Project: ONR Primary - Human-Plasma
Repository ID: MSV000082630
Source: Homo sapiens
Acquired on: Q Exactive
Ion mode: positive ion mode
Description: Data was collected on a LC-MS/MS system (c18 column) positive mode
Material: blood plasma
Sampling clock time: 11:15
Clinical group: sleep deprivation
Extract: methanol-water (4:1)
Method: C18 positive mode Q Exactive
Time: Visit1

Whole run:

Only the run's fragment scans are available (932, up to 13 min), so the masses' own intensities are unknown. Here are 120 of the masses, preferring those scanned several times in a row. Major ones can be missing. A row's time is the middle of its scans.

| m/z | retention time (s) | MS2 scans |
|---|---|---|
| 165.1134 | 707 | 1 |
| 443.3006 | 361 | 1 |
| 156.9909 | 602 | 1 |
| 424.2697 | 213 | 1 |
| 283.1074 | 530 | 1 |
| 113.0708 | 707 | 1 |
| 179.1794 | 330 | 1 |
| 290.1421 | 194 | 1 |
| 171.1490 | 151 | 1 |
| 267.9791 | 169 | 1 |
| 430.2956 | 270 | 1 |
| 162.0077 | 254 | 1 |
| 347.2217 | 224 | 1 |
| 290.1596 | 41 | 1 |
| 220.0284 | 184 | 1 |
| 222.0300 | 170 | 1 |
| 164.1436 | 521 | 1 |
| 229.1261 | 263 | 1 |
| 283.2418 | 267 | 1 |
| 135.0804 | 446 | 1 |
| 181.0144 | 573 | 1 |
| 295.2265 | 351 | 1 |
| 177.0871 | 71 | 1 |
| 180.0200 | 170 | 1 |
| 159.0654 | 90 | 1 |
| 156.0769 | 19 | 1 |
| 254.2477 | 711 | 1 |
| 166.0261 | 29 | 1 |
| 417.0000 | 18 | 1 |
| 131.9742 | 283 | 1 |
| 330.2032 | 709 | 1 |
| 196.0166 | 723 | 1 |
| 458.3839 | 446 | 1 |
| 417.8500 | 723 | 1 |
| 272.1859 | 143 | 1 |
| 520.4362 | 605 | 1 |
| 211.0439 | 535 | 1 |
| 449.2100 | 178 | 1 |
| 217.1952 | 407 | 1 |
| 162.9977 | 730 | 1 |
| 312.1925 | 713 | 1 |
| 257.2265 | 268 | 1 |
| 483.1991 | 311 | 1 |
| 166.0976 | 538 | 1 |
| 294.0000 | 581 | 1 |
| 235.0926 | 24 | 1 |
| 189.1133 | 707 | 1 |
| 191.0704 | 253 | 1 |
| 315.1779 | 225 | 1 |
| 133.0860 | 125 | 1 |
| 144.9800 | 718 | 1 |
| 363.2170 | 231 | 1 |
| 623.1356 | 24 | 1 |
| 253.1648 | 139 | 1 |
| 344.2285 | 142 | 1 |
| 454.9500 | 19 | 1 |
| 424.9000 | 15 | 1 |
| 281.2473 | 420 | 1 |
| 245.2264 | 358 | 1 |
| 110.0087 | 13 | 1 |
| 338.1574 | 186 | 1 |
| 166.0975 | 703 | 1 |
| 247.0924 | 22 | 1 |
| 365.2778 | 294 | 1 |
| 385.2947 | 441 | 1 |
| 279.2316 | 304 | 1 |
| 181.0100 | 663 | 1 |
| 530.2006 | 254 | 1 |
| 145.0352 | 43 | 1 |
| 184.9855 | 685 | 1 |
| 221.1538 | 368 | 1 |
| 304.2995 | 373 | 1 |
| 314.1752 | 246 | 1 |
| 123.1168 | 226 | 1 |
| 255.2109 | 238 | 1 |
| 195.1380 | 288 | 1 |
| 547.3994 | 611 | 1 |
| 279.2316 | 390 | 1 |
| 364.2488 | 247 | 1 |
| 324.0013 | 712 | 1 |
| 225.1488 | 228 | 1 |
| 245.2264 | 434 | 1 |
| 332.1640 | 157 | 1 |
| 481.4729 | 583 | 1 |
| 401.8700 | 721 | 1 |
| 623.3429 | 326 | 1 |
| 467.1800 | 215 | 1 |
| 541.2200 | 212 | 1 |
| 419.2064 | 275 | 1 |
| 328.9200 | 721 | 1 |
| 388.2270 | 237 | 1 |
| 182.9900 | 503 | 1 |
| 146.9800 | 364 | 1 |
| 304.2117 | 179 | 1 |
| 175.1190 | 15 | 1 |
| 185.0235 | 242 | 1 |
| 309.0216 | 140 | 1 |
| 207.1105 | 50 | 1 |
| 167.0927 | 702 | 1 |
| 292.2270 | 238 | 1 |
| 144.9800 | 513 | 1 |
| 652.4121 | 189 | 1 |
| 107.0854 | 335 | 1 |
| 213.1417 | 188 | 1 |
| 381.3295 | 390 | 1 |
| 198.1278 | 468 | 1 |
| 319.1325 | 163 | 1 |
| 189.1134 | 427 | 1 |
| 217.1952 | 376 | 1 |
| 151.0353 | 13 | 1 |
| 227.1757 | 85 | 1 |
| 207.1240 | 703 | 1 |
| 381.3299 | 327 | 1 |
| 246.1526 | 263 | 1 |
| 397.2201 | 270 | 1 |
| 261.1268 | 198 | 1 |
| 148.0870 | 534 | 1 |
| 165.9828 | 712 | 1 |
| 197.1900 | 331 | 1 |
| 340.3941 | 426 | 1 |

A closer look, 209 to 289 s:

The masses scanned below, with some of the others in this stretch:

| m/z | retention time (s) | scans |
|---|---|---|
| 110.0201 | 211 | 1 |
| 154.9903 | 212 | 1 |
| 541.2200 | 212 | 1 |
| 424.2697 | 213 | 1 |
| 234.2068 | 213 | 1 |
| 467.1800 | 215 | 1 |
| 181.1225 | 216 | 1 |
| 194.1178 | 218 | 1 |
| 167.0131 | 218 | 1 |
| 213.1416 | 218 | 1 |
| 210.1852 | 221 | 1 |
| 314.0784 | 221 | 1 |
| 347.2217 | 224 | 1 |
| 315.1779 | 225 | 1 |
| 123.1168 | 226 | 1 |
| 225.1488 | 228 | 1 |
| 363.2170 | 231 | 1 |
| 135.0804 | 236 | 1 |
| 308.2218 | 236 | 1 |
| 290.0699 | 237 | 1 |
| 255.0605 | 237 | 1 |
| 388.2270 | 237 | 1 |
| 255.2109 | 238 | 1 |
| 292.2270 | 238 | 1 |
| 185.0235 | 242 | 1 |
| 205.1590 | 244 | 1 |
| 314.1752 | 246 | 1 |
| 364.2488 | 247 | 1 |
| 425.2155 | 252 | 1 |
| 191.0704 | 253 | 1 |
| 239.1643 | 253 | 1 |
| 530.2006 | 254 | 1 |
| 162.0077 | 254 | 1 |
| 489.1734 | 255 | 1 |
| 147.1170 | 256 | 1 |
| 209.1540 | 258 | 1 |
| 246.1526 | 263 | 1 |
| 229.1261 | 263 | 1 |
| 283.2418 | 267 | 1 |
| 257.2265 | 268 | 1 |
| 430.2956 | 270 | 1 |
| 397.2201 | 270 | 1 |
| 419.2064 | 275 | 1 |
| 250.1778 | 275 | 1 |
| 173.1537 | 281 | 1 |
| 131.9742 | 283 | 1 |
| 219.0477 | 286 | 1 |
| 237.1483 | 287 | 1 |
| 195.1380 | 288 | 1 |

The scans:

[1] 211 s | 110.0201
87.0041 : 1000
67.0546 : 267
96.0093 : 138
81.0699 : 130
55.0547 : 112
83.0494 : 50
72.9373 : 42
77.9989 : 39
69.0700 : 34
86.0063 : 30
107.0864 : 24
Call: Likely inorganic or metal-containing ion. This scan alone may not settle the call.

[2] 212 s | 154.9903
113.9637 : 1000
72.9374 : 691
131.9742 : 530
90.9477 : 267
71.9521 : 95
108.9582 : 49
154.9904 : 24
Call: Likely inorganic or metal-containing ion.

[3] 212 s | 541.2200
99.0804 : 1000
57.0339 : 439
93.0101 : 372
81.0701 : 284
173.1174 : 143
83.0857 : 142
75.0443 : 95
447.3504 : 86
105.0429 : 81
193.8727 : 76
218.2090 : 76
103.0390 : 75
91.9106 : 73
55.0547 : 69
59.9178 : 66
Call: Fragments with one fitting formula: 173.1174 C9H17O3+, 103.0390 C4H7O3+, 99.0804 C6H11O+, 83.0857 C6H11+, 81.0701 C6H9+, 75.0443 C3H7O2+, 57.0339 C3H5O+, 55.0547 C4H7+. Tentative formulas, best first: C26H38O10P+, score 0.40; C28H38KO8+, score 0.09.

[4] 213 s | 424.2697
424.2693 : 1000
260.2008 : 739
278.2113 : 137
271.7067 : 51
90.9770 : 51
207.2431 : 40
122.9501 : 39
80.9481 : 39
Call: Composition C23H38NO6+; not identified further.
Fragment ions:
- 260.2008: C17H26NO+
- 278.2113: C17H28NO2+
- 424.2693: precursor

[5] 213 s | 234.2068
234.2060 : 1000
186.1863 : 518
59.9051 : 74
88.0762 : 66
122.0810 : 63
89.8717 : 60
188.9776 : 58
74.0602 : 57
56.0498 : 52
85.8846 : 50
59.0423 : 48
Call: Best ion formula, uncertain: C12H28NO3+. The call may need more than this one scan.

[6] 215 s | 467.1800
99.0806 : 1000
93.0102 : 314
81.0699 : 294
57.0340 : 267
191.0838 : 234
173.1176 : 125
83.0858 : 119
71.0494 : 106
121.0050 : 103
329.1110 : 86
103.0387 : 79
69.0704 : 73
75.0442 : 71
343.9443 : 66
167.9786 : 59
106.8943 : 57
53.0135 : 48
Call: Fragments with one fitting formula: 173.1176 C9H17O3+, 103.0387 C4H7O3+, 99.0806 C6H11O+, 83.0858 C6H11+, 81.0699 C6H9+, 75.0442 C3H7O2+, 71.0494 C4H7O+, 69.0704 C5H9+, 57.0340 C3H5O+.

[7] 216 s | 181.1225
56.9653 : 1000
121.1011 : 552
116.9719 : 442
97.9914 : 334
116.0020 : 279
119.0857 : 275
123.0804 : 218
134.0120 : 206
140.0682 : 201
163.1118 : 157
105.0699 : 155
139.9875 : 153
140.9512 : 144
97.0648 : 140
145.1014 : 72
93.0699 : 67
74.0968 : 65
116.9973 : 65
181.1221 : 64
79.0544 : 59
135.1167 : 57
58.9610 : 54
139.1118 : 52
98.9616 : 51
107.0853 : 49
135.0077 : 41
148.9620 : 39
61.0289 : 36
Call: Composition C11H17O2+; not identified further. This ion alone may not settle the call. Much of the strong signal is not assigned to this ion.

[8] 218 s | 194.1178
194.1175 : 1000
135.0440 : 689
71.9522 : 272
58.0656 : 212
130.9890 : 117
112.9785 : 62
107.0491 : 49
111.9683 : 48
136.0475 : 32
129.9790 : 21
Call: Likely formula C11H16NO2 ([M]+, ion C11H16NO2+).
Fragment ions:
- 58.0656: C3H8N+
- 107.0491: C7H7O+ loss of C4H9NO
- 135.0440: C8H7O2+ loss of C3H9N
- 194.1175: precursor
Chance of each structure for C11H16NO2 [M]+:
- (4-carboxyphenyl)methyl-trimethylazanium, C[N+](C)(C)Cc1ccc(C(=O)O)cc1, p=0.48
- (3-carboxyphenyl)methyl-trimethylazanium, C[N+](C)(C)Cc1cccc(C(=O)O)c1, p=0.03
- something else, p=0.49

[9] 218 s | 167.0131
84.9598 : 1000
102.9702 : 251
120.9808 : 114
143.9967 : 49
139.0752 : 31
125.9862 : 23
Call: Likely inorganic or metal-containing ion.

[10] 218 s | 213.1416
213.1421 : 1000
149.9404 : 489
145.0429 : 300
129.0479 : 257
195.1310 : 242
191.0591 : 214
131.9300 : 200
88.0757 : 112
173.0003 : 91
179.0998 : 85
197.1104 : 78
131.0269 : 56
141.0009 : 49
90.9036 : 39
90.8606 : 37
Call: Losses from the precursor: H2O to 195.1310.

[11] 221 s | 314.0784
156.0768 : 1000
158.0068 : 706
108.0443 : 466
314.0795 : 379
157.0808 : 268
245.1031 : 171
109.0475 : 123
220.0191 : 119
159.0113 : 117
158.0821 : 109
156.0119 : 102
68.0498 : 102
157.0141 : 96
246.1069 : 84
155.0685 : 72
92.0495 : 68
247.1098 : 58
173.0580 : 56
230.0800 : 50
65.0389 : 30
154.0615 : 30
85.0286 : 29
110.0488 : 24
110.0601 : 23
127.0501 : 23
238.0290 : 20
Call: Fragments with one fitting formula: 156.0768 C6H10N3O2+, 108.0443 C6H6NO+, 92.0495 C6H6N+, 68.0498 C4H6N+.

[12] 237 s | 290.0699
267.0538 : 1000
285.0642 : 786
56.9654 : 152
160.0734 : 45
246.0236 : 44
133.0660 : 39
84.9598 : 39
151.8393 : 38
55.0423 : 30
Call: Probably not a sample metabolite as such: calcium adduct ion, CaC13H16NO4+.

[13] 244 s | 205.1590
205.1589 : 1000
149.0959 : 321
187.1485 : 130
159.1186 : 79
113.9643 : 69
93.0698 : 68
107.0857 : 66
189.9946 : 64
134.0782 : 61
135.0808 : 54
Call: Composition C14H21O+; not identified further.
Fragment ions:
- 93.0698: C7H9+
- 107.0857: C8H11+ loss of C6H10O
- 135.0808: C9H11O+ loss of C5H10
- 149.0959: C10H13O+ loss of C4H8
- 187.1485: C14H19+ loss of H2O
- 205.1589: precursor

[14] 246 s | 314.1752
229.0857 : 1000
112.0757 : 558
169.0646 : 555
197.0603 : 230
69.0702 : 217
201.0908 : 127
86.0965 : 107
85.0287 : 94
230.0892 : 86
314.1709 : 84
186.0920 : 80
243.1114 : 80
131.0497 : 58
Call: Composition C19H24NO3+; not identified further.
Fragment ions:
- 69.0702: C5H9+
- 85.0287: C4H5O2+
- 86.0965: C5H12N+
- 112.0757: C6H10NO+
- 131.0497: C9H7O+
- 169.0646: C12H9O+
- 186.0920: C12H12NO+
- 197.0603: C13H9O2+
- 201.0908: C13H13O2+
- 229.0857: C14H13O3+ loss of C5H11N

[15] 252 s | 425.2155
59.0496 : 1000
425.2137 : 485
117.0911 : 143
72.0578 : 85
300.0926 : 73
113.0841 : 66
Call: Fragments with one fitting formula: 117.0911 C6H13O2+, 59.0496 C3H7O+.

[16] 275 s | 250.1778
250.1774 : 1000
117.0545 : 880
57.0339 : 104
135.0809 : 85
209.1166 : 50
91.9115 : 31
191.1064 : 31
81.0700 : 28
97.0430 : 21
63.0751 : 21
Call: Composition C13H25NNaO2+; not identified further. This ion alone may not settle the call.
Fragment ions:
- 57.0339: C3H5O+
- 135.0809: C9H11O+
- 250.1774: precursor

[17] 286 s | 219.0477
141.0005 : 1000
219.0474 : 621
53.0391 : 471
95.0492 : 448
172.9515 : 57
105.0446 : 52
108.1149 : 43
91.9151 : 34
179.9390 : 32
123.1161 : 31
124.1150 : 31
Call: Composition C12H11O2S+; not identified further. Class: Benzene and substituted derivatives.
Fragment ions:
- 53.0391: C4H5+
- 95.0492: C6H7O+
- 141.0005: C6H5O2S+ loss of C6H6
- 219.0474: precursor

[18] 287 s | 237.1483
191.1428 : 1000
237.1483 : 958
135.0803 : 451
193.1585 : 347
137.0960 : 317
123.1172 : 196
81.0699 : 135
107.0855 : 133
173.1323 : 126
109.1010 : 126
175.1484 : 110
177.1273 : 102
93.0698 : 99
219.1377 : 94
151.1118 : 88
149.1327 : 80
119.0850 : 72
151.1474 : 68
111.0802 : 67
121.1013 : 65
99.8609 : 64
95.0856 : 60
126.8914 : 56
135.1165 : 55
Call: Composition C14H21O3+; not identified further.
Fragment ions:
- 81.0699: C6H9+
- 93.0698: C7H9+
- 95.0856: C7H11+
- 107.0855: C8H11+
- 109.1010: C8H13+
- 111.0802: C7H11O+
- 119.0850: C9H11+
- 121.1013: C9H13+
- 123.1172: C9H15+
- 135.0803: C9H11O+
- 135.1165: C10H15+
- 137.0960: C9H13O+
- 149.1327: C11H17+ loss of C3H4O3
- 151.1118: C10H15O+ loss of C4H6O2
- 151.1474: C11H19+ loss of C3H2O3
- 173.1323: C13H17+ loss of CH2O2 + H2O
- 175.1484: C13H19+ loss of CH2O3
- 177.1273: C12H17O+ loss of C2H4O2
- 191.1428: C13H19O+ loss of CH2O2
- 193.1585: C13H21O+ loss of CO2
- 219.1377: C14H19O2+ loss of H2O
- 237.1483: precursor

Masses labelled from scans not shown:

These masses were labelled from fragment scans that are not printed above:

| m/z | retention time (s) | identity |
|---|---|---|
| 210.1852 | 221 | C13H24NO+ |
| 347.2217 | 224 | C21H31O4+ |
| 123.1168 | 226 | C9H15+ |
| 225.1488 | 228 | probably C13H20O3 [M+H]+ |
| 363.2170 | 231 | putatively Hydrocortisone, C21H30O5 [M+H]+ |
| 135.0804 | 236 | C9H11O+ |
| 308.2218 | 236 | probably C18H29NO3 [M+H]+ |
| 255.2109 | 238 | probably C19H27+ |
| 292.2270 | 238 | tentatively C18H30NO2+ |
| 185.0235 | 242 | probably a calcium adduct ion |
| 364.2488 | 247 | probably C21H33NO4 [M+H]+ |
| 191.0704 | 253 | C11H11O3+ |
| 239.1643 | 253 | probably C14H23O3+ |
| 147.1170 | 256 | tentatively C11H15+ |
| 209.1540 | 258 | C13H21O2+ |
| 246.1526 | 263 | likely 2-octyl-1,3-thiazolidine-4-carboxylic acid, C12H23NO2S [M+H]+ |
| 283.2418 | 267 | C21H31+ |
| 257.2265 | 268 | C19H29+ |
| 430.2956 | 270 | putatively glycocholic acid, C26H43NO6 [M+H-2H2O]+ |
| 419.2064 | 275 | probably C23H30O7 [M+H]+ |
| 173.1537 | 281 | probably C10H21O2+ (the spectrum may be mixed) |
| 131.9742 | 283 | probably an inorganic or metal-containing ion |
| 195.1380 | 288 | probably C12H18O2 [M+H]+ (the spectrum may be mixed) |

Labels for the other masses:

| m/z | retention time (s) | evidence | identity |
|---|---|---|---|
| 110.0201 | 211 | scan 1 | probably an inorganic or metal-containing ion |
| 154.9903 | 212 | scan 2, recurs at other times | probably an inorganic or metal-containing ion (perhaps background, or a peak's tail) |
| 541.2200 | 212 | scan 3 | no label |
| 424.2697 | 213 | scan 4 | C23H38NO6+ |
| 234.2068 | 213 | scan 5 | tentatively C12H28NO3+ |
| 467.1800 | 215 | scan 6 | no label |
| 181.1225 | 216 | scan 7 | probably C11H17O2+ (the spectrum may be mixed) |
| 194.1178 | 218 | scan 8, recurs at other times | probably C11H16NO2 [M]+ (perhaps background, or a peak's tail) |
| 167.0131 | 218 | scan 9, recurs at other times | probably an inorganic or metal-containing ion (perhaps background, or a peak's tail) |
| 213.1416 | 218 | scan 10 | no label |
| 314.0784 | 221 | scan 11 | no label |
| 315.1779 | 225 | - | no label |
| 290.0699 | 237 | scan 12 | probably a calcium adduct ion |
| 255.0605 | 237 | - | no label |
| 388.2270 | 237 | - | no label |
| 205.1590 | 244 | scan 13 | C14H21O+ |
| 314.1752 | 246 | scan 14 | C19H24NO3+ |
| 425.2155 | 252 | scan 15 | no label |
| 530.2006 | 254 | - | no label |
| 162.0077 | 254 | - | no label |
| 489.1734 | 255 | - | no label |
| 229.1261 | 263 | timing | probably [M+H-NH3]+ of the molecule that gives 246.1526 (likely 2-octyl-1,3-thiazolidine-4-carboxylic acid) |
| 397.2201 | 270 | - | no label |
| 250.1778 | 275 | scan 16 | probably C13H25NNaO2+ |
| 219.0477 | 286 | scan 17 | C12H11O2S+ |
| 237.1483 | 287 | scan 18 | C14H21O3+ |

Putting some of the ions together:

- At 263 s, 2 masses probably come from one molecule, likely 2-octyl-1,3-thiazolidine-4-carboxylic acid (C12H23NO2S): 246.1526 [M+H]+ and 229.1261 [M+H-NH3]+.